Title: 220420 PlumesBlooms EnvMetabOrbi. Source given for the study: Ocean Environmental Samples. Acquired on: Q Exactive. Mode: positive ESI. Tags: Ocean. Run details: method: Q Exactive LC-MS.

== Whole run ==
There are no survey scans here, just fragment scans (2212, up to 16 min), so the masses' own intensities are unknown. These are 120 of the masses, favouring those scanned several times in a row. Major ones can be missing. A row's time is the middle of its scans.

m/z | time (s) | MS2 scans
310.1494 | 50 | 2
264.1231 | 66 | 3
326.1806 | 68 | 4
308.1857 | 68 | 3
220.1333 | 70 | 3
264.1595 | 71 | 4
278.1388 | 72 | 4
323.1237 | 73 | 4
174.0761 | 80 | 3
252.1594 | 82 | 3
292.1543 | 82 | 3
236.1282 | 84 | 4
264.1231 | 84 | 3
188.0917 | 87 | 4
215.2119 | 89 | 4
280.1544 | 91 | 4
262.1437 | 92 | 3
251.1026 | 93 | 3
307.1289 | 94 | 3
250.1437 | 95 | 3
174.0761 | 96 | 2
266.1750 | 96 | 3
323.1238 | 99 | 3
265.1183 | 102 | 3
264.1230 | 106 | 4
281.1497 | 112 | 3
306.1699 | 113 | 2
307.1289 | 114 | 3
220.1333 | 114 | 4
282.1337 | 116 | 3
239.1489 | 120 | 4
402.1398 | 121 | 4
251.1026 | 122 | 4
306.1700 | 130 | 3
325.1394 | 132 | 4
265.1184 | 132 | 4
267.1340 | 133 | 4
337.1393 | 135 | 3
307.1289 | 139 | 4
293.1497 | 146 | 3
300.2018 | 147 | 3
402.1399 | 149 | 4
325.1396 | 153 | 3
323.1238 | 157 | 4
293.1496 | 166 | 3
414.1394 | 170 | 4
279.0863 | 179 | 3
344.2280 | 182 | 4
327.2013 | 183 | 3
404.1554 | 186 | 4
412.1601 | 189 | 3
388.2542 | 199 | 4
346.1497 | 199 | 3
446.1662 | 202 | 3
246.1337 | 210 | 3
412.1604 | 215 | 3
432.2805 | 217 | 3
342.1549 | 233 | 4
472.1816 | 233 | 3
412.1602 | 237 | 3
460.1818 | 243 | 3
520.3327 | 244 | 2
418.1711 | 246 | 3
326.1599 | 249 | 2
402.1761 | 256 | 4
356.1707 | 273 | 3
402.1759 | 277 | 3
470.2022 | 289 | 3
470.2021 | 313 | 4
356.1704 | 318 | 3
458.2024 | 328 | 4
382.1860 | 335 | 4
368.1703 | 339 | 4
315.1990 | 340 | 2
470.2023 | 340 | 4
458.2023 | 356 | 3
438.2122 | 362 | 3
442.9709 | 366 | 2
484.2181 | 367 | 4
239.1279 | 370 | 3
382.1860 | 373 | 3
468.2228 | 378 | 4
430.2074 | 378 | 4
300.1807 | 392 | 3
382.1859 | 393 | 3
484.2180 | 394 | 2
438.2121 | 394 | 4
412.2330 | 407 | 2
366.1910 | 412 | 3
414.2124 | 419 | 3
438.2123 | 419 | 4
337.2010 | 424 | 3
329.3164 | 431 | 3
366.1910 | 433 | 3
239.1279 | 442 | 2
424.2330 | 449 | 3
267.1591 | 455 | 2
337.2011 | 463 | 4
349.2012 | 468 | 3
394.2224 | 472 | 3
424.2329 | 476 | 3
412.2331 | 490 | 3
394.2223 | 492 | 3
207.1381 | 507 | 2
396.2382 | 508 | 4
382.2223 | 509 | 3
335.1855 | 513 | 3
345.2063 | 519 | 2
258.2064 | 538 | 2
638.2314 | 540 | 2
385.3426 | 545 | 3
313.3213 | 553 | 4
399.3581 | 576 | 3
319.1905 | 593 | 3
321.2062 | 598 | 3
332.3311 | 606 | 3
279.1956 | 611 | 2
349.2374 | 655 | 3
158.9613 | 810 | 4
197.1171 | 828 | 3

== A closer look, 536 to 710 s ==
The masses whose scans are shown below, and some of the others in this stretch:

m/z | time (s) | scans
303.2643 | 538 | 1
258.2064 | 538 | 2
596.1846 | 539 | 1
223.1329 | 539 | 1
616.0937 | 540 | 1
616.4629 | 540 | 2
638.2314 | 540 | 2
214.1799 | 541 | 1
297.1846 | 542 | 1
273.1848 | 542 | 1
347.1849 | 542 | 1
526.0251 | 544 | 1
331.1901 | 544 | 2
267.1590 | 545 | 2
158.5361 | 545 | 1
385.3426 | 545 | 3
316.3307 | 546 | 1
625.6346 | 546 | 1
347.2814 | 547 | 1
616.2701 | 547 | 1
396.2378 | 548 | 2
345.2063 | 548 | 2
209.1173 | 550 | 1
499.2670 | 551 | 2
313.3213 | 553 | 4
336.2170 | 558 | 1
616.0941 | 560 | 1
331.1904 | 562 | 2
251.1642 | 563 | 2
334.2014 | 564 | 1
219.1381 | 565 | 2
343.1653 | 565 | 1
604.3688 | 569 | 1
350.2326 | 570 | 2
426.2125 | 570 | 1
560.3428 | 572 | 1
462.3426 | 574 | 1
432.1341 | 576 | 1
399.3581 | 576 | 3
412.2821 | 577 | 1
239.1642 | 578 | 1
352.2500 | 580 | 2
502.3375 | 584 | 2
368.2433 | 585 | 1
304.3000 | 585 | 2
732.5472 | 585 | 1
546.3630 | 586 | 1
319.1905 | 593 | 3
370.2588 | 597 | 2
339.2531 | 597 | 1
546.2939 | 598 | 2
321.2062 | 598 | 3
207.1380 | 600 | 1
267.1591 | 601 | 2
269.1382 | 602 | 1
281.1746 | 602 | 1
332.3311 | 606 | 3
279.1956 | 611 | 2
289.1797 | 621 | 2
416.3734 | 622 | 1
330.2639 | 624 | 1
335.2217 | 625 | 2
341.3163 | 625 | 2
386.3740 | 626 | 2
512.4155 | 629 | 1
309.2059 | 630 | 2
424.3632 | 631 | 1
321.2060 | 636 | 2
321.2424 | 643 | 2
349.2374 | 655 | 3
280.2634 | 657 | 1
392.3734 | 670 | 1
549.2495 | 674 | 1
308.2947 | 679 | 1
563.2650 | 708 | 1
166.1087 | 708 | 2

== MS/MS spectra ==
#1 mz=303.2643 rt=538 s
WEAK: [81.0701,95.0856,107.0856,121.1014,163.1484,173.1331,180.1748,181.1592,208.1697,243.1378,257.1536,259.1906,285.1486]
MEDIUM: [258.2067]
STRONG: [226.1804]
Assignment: Ion formula probably C16H35N2O3+. Confidence 0.60.
Peaks:
  258.2067 C14H28NO3+
  226.1804 C13H24NO2+
  208.1697 C13H22NO+
  163.1484 C12H19+

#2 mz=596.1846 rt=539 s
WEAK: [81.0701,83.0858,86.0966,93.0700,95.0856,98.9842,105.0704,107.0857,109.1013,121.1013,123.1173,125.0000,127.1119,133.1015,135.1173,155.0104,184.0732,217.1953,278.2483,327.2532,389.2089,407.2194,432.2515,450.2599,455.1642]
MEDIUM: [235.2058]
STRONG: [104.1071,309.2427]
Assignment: Fragments with one fitting formula: 133.1015 C10H13+, 121.1013 C9H13+, 109.1013 C8H13+, 104.1071 C5H14NO+, 95.0856 C7H11+, 86.0966 C5H12N+, 81.0701 C6H9+. Commonly read as 104.1071 (choline), though other structures fit.

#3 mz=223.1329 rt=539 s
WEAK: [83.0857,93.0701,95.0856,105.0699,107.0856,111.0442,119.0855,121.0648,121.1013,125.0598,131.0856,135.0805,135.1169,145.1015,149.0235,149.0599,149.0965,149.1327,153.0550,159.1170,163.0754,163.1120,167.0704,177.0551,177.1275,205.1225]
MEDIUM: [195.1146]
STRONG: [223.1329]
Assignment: Ion C13H19O3+, likely [M+H]+ of C13H18O3; structure open. Confidence 0.85.
Peaks:
  223.1329 C13H19O3+ precursor
  205.1225 C13H17O2+
  177.1275 C12H17O+
  167.0704 C9H11O3+
  163.1120 C11H15O+
  163.0754 C10H11O2+
  159.1170 C12H15+
  153.0550 C8H9O3+
  149.1327 C11H17+
  149.0965 C10H13O+
  149.0599 C9H9O2+
  145.1015 C11H13+
  135.1169 C10H15+
  135.0805 C9H11O+
  131.0856 C10H11+
  125.0598 C7H9O2+
  121.1013 C9H13+
  121.0648 C8H9O+
  119.0855 C9H11+
  111.0442 C6H7O2+
  107.0856 C8H11+
  105.0699 C8H9+
  95.0856 C7H11+
  93.0701 C7H9+
  83.0857 C6H11+

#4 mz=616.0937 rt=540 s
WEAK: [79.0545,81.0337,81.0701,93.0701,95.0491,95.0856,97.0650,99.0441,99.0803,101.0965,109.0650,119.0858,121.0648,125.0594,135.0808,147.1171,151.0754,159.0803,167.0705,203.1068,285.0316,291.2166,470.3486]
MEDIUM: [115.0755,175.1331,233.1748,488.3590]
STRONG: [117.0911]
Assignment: Candidate ion formulas, none certain: C27H22NO16+ 0.78. Top candidate: [M+NH4]+ of C27H18O16. Under C27H22NO16+: peaks explained: 203.1068 C13H15O2+, 167.0705 C9H11O3+, 159.0803 C11H11O+, 151.0754 C9H11O2+, 135.0808 C9H11O+, 125.0594 C7H9O2+, 121.0648 C8H9O+, 119.0858 C9H11+, 115.0755 C6H11O2+, 109.0650 C7H9O+, 99.0803 C6H11O+, 99.0441 C5H7O2+, 97.0650 C6H9O+, 95.0856 C7H11+, 95.0491 C6H7O+, 93.0701 C7H9+, 81.0701 C6H9+, 81.0337 C5H5O+, 79.0545 C6H7+.

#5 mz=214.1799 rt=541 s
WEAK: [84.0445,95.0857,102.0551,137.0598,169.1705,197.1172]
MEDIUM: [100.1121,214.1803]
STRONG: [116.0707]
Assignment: Tentatively 1-heptan-2-ylpyrrolidine-2-carboxylic acid, CCCCCC(C)N1CCCC1C(=O)O (C12H23NO2, [M+H]+). Confidence 0.56.
Candidates for C12H23NO2 [M+H]+, with the chance of each:
  1-heptan-2-ylpyrrolidine-2-carboxylic acid, CCCCCC(C)N1CCCC1C(=O)O (0.56)
  other (0.44)
Peaks:
  214.1803 C12H24NO2+ precursor
  116.0707 C5H10NO2+
  102.0551 C4H8NO2+
  100.1121 C6H14N+
  84.0445 C4H6NO+

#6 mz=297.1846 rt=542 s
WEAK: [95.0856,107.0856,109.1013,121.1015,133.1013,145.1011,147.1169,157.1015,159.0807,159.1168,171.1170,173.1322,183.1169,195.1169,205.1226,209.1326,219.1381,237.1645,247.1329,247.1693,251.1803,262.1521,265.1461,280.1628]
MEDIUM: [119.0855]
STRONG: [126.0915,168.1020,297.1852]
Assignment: Ion formula C20H25O2+; adduct and structure open.

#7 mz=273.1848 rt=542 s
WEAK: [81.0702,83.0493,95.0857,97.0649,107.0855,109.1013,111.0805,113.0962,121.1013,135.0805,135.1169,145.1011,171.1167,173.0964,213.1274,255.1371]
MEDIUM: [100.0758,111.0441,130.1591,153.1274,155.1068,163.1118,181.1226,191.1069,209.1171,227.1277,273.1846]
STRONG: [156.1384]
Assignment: Ion formula probably C18H25O2+. Confidence 0.84.
Peaks:
  273.1846 C18H25O2+ precursor
  213.1274 C15H17O+
  191.1069 C12H15O2+
  181.1226 C11H17O2+
  173.0964 C12H13O+
  171.1167 C13H15+
  163.1118 C11H15O+
  155.1068 C9H15O2+
  153.1274 C10H17O+
  145.1011 C11H13+
  135.1169 C10H15+
  135.0805 C9H11O+
  121.1013 C9H13+
  113.0962 C7H13O+
  111.0805 C7H11O+
  111.0441 C6H7O2+
  109.1013 C8H13+
  107.0855 C8H11+
  97.0649 C6H9O+
  95.0857 C7H11+
  83.0493 C5H7O+
  81.0702 C6H9+

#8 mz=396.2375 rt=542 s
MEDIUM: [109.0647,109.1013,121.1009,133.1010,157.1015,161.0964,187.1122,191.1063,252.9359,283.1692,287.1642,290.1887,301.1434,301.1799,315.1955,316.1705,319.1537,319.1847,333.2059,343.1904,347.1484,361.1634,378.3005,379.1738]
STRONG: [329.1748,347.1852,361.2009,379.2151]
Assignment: Ion formula probably C21H34NO6+. Confidence 0.59.
Peaks:
  361.2009 C21H29O5+
  347.1852 C20H27O5+
  343.1904 C21H27O4+
  333.2059 C20H29O4+
  329.1748 C20H25O4+
  319.1537 C18H23O5+
  315.1955 C20H27O3+
  301.1799 C19H25O3+
  301.1434 C18H21O4+
  290.1887 C18H26O3+•
  287.1642 C18H23O3+
  283.1692 C19H23O2+
  191.1063 C12H15O2+
  187.1122 C13H15O+
  161.0964 C11H13O+
  157.1015 C12H13+
  133.1010 C10H13+
  121.1009 C9H13+
  109.1013 C8H13+
  109.0647 C7H9O+

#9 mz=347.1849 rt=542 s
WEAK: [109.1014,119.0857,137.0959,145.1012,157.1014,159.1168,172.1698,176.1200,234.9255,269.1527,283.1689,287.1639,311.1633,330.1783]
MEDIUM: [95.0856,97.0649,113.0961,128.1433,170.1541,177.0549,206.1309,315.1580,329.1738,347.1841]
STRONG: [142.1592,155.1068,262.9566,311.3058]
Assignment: Ion C20H27O5+, likely [M+H]+ of C20H26O5; structure open.

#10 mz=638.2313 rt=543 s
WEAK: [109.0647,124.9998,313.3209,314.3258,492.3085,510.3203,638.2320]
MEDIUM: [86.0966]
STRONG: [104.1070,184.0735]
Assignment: Fragments with one fitting formula: 104.1070 C5H14NO+, 86.0966 C5H12N+. Commonly read as 104.1070 (choline), though other structures fit.

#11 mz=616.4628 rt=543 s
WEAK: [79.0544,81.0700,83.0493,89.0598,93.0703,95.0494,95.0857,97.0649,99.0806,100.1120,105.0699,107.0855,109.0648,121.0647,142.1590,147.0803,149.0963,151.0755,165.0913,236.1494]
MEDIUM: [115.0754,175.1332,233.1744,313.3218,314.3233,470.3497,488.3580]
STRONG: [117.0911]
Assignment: Likely PPG (10), CC(O)COC(C)COC(C)COC(C)COC(C)COC(C)COC(C)COC(C)COC(C)COC(C)CO or a close isomer (C30H62O11, [M+NH4]+). Confidence 0.82. Class: Organooxygen compounds.
Candidates for C30H62O11 [M+NH4]+, with the chance of each:
  PPG (10), CC(O)COC(C)COC(C)COC(C)COC(C)COC(C)COC(C)COC(C)COC(C)COC(C)CO (0.20)
  other (0.80)
Peaks:
  236.1494 C10H22NO5+
  233.1744 C12H25O4+
  175.1332 C9H19O3+
  165.0913 C10H13O2+
  151.0755 C9H11O2+
  149.0963 C10H13O+
  147.0803 C10H11O+
  121.0647 C8H9O+
  117.0911 C6H13O2+
  115.0754 C6H11O2+
  109.0648 C7H9O+
  107.0855 C8H11+
  105.0699 C8H9+
  99.0806 C6H11O+
  97.0649 C6H9O+
  95.0857 C7H11+
  95.0494 C6H7O+
  93.0703 C7H9+
  89.0598 C4H9O2+
  83.0493 C5H7O+
  81.0700 C6H9+
  79.0544 C6H7+

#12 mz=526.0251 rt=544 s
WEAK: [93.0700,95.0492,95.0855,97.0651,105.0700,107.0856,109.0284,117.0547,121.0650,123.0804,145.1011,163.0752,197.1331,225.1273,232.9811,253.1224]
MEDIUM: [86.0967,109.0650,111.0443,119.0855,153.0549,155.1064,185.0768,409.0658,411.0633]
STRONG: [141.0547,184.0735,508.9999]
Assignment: Neutral losses: NH3 to 508.9999. Fragments with one fitting formula: 155.1064 C9H15O2+, 153.0549 C8H9O3+, 145.1011 C11H13+, 141.0547 C7H9O3+, 123.0804 C8H11O+, 121.0650 C8H9O+, 119.0855 C9H11+, 117.0547 C5H9O3+, 111.0443 C6H7O2+, 109.0650 C7H9O+, 109.0284 C6H5O2+, 107.0856 C8H11+, 105.0700 C8H9+, 97.0651 C6H9O+, 95.0855 C7H11+, 95.0492 C6H7O+, 93.0700 C7H9+, 86.0967 C5H12N+.

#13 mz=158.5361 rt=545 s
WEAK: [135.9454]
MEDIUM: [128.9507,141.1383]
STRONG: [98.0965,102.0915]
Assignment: Unknown.

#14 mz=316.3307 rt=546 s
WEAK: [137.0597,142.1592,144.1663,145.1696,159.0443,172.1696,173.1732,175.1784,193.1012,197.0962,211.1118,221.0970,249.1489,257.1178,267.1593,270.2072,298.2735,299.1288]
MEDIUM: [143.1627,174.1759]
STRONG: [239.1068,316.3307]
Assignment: Fragments with one fitting formula: 172.1696 C10H22NO+, 142.1592 C9H20N+.

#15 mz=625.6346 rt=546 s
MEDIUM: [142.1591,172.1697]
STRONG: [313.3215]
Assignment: Ion formula probably C38H81N4O2+. Confidence 0.69.
Peaks:
  313.3215 C19H41N2O+
  172.1697 C10H22NO+
  142.1591 C9H20N+

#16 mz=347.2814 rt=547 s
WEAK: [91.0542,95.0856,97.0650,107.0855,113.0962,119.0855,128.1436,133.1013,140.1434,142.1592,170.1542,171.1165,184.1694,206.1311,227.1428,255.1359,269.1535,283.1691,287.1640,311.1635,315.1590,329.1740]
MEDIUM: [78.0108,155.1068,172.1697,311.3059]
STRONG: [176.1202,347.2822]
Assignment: Neutral losses: HCl to 311.3059. Fragments with one fitting formula: 172.1697 C10H22NO+, 170.1542 C10H20NO+, 142.1592 C9H20N+, 140.1434 C9H18N+, 113.0962 C7H13O+, 97.0650 C6H9O+, 95.0856 C7H11+, 91.0542 C7H7+.

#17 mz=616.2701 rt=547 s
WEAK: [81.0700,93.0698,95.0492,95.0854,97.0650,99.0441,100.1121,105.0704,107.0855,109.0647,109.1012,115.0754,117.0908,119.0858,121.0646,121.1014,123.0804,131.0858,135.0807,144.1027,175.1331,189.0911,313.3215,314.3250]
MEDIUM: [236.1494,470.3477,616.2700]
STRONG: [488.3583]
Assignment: Fragments with one fitting formula: 131.0858 C10H11+, 117.0908 C6H13O2+, 115.0754 C6H11O2+, 109.1012 C8H13+, 100.1121 C6H14N+, 95.0854 C7H11+, 81.0700 C6H9+.

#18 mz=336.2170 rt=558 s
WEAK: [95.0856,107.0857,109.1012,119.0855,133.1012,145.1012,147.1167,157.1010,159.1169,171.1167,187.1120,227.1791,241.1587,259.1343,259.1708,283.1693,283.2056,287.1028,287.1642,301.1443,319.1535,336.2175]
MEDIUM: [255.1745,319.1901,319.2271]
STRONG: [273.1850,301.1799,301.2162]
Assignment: Ion C19H30NO4+, likely [M+NH4]+ of C19H26O4; structure open. Confidence 0.95.
Peaks:
  336.2175 C19H30NO4+ precursor
  319.1901 C19H27O4+
  301.1799 C19H25O3+
  287.1642 C18H23O3+
  283.1693 C19H23O2+
  273.1850 C18H25O2+
  255.1745 C18H23O+
  241.1587 C17H21O+
  227.1791 C17H23+
  187.1120 C13H15O+
  171.1167 C13H15+
  159.1169 C12H15+
  157.1010 C12H13+
  147.1167 C11H15+
  145.1012 C11H13+
  133.1012 C10H13+
  119.0855 C9H11+
  109.1012 C8H13+
  107.0857 C8H11+
  95.0856 C7H11+

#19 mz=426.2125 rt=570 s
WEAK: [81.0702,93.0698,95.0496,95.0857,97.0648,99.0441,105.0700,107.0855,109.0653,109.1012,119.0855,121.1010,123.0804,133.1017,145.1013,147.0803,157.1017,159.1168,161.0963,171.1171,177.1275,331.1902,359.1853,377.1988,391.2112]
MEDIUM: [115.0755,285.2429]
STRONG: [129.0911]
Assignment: Ion formula probably C21H32NO8+. This spectrum alone may not be enough to confirm it. Confidence 0.62.
Peaks:
  331.1902 C20H27O4+
  177.1275 C12H17O+
  171.1171 C13H15+
  161.0963 C11H13O+
  159.1168 C12H15+
  157.1017 C12H13+
  147.0803 C10H11O+
  145.1013 C11H13+
  133.1017 C10H13+
  129.0911 C7H13O2+
  123.0804 C8H11O+
  121.1010 C9H13+
  119.0855 C9H11+
  115.0755 C6H11O2+
  109.1012 C8H13+
  109.0653 C7H9O+
  107.0855 C8H11+
  105.0700 C8H9+
  99.0441 C5H7O2+
  97.0648 C6H9O+
  95.0857 C7H11+
  95.0496 C6H7O+
  93.0698 C7H9+
  81.0702 C6H9+

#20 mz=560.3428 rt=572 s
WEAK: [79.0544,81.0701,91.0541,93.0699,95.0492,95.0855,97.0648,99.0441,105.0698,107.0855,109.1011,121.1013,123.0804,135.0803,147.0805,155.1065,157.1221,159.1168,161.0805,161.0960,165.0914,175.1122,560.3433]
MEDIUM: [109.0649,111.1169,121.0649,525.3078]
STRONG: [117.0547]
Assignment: Ion formula probably C28H50NO10+. Confidence 0.81.
Peaks:
  560.3433 C28H50NO10+ precursor
  175.1122 C12H15O+
  165.0914 C10H13O2+
  161.0960 C11H13O+
  161.0805 C7H13O4+
  159.1168 C12H15+
  157.1221 C9H17O2+
  155.1065 C9H15O2+
  147.0805 C10H11O+
  135.0803 C9H11O+
  123.0804 C8H11O+
  121.1013 C9H13+
  121.0649 C8H9O+
  117.0547 C5H9O3+
  111.1169 C8H15+
  109.1011 C8H13+
  109.0649 C7H9O+
  107.0855 C8H11+
  105.0698 C8H9+
  99.0441 C5H7O2+
  97.0648 C6H9O+
  95.0855 C7H11+
  95.0492 C6H7O+
  93.0699 C7H9+
  91.0541 C7H7+
  81.0701 C6H9+
  79.0544 C6H7+

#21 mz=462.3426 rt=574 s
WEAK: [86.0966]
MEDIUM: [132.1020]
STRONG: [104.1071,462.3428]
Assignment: [M+H]+ of C24H47NO7; a weak lead is LDGCC 14:0, CCCCCCCCCCCCCC(=O)OCC(O)COC(OCC[N+](C)(C)C)C(=O)[O-] or something close to it. Confidence 0.66.
Candidates for C24H47NO7 [M+H]+, with the chance of each:
  LDGCC 14:0, CCCCCCCCCCCCCC(=O)OCC(O)COC(OCC[N+](C)(C)C)C(=O)[O-] (0.44)
  other (0.56)
Peaks:
  462.3428 C24H48NO7+ precursor
  132.1020 C6H14NO2+
  104.1071 C5H14NO+

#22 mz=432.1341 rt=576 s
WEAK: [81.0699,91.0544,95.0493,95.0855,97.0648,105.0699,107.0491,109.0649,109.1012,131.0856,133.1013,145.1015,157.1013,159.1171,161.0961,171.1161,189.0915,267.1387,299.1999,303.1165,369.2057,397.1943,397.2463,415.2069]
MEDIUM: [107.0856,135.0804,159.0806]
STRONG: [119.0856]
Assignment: Fragments with one fitting formula: 159.1171 C12H15+, 157.1013 C12H13+, 145.1015 C11H13+, 135.0804 C9H11O+, 133.1013 C10H13+, 131.0856 C10H11+, 119.0856 C9H11+, 109.1012 C8H13+, 109.0649 C7H9O+, 107.0856 C8H11+, 107.0491 C7H7O+, 105.0699 C8H9+, 97.0648 C6H9O+, 95.0855 C7H11+, 95.0493 C6H7O+, 91.0544 C7H7+, 81.0699 C6H9+.

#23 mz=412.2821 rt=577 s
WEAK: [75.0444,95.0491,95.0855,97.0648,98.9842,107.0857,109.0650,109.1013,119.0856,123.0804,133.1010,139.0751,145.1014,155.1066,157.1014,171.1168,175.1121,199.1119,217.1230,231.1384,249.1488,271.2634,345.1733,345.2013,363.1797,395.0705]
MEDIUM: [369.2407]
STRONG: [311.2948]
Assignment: Fragments with one fitting formula: 171.1168 C13H15+, 157.1014 C12H13+, 155.1066 C9H15O2+, 145.1014 C11H13+, 133.1010 C10H13+, 123.0804 C8H11O+, 119.0856 C9H11+, 109.1013 C8H13+, 109.0650 C7H9O+, 107.0857 C8H11+, 97.0648 C6H9O+, 95.0855 C7H11+, 75.0444 C3H7O2+.

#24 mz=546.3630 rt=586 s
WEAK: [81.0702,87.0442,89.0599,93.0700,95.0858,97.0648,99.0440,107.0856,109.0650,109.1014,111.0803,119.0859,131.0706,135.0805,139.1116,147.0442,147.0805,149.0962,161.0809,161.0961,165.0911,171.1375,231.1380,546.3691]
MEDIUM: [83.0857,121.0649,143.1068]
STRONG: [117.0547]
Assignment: Ion C28H52NO9+, likely [M+NH4]+ of C28H48O9; structure open. Confidence 0.86.
Peaks:
  546.3691 C28H52NO9+ precursor
  231.1380 C15H19O2+
  171.1375 C10H19O2+
  165.0911 C10H13O2+
  161.0961 C11H13O+
  161.0809 C7H13O4+
  149.0962 C10H13O+
  147.0805 C10H11O+
  147.0442 C9H7O2+
  143.1068 C8H15O2+
  139.1116 C9H15O+
  135.0805 C9H11O+
  131.0706 C6H11O3+
  121.0649 C8H9O+
  119.0859 C9H11+
  117.0547 C5H9O3+
  111.0803 C7H11O+
  109.1014 C8H13+
  109.0650 C7H9O+
  107.0856 C8H11+
  99.0440 C5H7O2+
  97.0648 C6H9O+
  95.0858 C7H11+
  93.0700 C7H9+
  89.0599 C4H9O2+
  87.0442 C4H7O2+
  83.0857 C6H11+
  81.0702 C6H9+

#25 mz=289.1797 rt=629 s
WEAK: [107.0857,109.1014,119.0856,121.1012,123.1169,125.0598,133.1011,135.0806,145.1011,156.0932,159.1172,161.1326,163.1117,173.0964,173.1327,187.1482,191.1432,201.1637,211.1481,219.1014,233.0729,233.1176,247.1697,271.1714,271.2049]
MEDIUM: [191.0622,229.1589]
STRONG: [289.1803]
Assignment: Ion formula C18H25O3+; adduct and structure open. Confidence 0.99.
Peaks:
  289.1803 C18H25O3+ precursor
  247.1697 C16H23O2+
  233.1176 C14H17O3+
  229.1589 C16H21O+
  219.1014 C13H15O3+
  211.1481 C16H19+
  201.1637 C15H21+
  191.1432 C13H19O+
  187.1482 C14H19+
  173.1327 C13H17+
  173.0964 C12H13O+
  163.1117 C11H15O+
  161.1326 C12H17+
  159.1172 C12H15+
  156.0932 C12H12+•
  145.1011 C11H13+
  135.0806 C9H11O+
  133.1011 C10H13+
  125.0598 C7H9O2+
  123.1169 C9H15+
  121.1012 C9H13+
  119.0856 C9H11+
  109.1014 C8H13+
  107.0857 C8H11+

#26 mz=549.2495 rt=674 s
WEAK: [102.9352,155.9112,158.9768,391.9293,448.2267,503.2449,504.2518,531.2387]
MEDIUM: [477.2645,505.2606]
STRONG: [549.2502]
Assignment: [M+H]+ of C33H32N4O4; a weak lead is C=Cc1c(C)c2cc3nc4c5c6nc(cc7[nH]c(cc1[nH]2)c(C)c7CC)C(C)=C6C(=O)OC5(O)C(=O)CCC4C3C or something close to it. Confidence 0.51. Class: Tetrapyrroles and derivatives.
Candidates for C33H32N4O4 [M+H]+, with the chance of each:
  C=Cc1c(C)c2cc3nc4c5c6nc(cc7[nH]c(cc1[nH]2)c(C)c7CC)C(C)=C6C(=O)OC5(O)C(=O)CCC4C3C (0.35)
  C=CC1=C(C)c2cc3[nH]c(c4c5[nH]c(cc6nc(cc1n2)C(C)=C6CC)c(C)c5C(=O)OC4=O)C(CCC=O)C3C (in silico) (0.04)
  other (0.61)
Peaks:
  549.2502 C33H33N4O4+ precursor
  531.2387 C33H31N4O3+
  505.2606 C32H33N4O2+
  503.2449 C32H31N4O2+
  477.2645 C31H33N4O+
  448.2267 C31H30NO2+

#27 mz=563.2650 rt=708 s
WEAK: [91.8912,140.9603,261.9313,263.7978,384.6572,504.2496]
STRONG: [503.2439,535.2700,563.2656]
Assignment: Ion formula probably C34H35N4O4+. Confidence 0.80. Class: Tetrapyrroles and derivatives. A better scan would help confirm this.
Candidates for C34H34N4O4 [M+H]+, with the chance of each:
  C=CC1=C(C)c2cc3[nH]c(cc4nc(cc5[nH]c(cc1n2)c(C)c5CCC(=O)O)C(CCOC=O)=C4C)c(C)c3C=C (0.15)
  other (0.85)
Peaks:
  563.2656 C34H35N4O4+ precursor
  535.2700 C33H35N4O3+
  503.2439 C32H31N4O2+

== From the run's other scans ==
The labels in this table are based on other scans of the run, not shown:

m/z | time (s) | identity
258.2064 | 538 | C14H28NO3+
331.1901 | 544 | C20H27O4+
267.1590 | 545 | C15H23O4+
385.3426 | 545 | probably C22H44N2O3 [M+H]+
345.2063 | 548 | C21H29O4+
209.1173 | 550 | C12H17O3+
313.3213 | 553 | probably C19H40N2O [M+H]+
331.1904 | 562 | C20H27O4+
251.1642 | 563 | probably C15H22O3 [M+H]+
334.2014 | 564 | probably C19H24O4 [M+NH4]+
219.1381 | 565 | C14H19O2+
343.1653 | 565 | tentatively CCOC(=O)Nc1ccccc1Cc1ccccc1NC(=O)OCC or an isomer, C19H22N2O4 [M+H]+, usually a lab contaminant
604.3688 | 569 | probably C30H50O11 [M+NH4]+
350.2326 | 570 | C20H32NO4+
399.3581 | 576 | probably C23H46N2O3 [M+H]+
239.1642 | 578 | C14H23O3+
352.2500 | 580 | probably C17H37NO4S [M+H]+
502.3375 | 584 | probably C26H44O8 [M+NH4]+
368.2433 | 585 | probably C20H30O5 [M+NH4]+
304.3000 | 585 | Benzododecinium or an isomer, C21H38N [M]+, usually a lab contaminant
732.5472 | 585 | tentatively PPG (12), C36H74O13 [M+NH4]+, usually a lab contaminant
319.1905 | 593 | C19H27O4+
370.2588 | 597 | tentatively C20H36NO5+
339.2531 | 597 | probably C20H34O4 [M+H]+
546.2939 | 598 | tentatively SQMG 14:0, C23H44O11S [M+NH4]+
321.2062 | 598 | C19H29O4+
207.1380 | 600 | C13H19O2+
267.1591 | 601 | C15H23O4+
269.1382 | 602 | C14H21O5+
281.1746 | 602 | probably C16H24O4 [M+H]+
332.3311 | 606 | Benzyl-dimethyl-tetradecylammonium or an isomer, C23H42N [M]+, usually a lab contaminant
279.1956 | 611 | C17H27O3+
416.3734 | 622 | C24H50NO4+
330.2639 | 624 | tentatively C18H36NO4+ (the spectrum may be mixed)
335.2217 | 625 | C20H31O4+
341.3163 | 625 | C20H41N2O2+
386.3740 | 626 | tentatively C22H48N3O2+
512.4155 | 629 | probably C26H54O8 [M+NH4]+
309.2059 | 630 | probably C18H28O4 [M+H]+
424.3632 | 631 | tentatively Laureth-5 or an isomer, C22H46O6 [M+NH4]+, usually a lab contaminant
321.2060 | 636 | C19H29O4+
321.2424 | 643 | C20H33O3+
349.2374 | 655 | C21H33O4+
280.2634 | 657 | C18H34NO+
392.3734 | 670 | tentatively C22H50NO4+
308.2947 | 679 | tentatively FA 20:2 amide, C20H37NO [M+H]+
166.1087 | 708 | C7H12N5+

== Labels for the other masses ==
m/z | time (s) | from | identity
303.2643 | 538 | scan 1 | tentatively C16H35N2O3+
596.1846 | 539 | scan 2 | no label
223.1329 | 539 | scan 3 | probably C13H18O3 [M+H]+
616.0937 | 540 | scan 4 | no label
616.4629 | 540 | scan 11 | likely PPG (10) or an isomer, C30H62O11 [M+NH4]+, usually a lab contaminant
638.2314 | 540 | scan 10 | no label
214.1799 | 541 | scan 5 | tentatively 1-heptan-2-ylpyrrolidine-2-carboxylic acid, C12H23NO2 [M+H]+
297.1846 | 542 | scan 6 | probably C20H25O2+
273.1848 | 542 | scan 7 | tentatively C18H25O2+
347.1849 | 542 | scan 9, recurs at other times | probably C20H26O5 [M+H]+ (perhaps background, or a peak's tail)
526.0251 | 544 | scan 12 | no label
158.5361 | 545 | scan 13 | no label
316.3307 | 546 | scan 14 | no label
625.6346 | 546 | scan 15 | tentatively C38H81N4O2+
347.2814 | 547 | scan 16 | no label
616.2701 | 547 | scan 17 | no label
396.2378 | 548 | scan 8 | tentatively C21H34NO6+
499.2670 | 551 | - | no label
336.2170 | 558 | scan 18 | probably C19H26O4 [M+NH4]+
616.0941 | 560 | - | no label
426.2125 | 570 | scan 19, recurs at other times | tentatively C21H32NO8+ (perhaps background, or a peak's tail)
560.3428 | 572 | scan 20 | tentatively C28H50NO10+
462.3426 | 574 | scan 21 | tentatively LDGCC 14:0 or an isomer, C24H47NO7 [M+H]+
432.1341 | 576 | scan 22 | no label
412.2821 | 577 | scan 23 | no label
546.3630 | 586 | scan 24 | probably C28H48O9 [M+NH4]+
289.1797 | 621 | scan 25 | C18H25O3+
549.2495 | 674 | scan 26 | tentatively C=Cc1c(C)c2cc3nc4c5c6nc(cc7[nH]c(cc1[nH]2)c(C)c7CC)C(C)=C6C(=O)OC5(O)C(=O)CCC4C3C or an isomer, C33H32N4O4 [M+H]+
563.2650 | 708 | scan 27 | tentatively C34H35N4O4+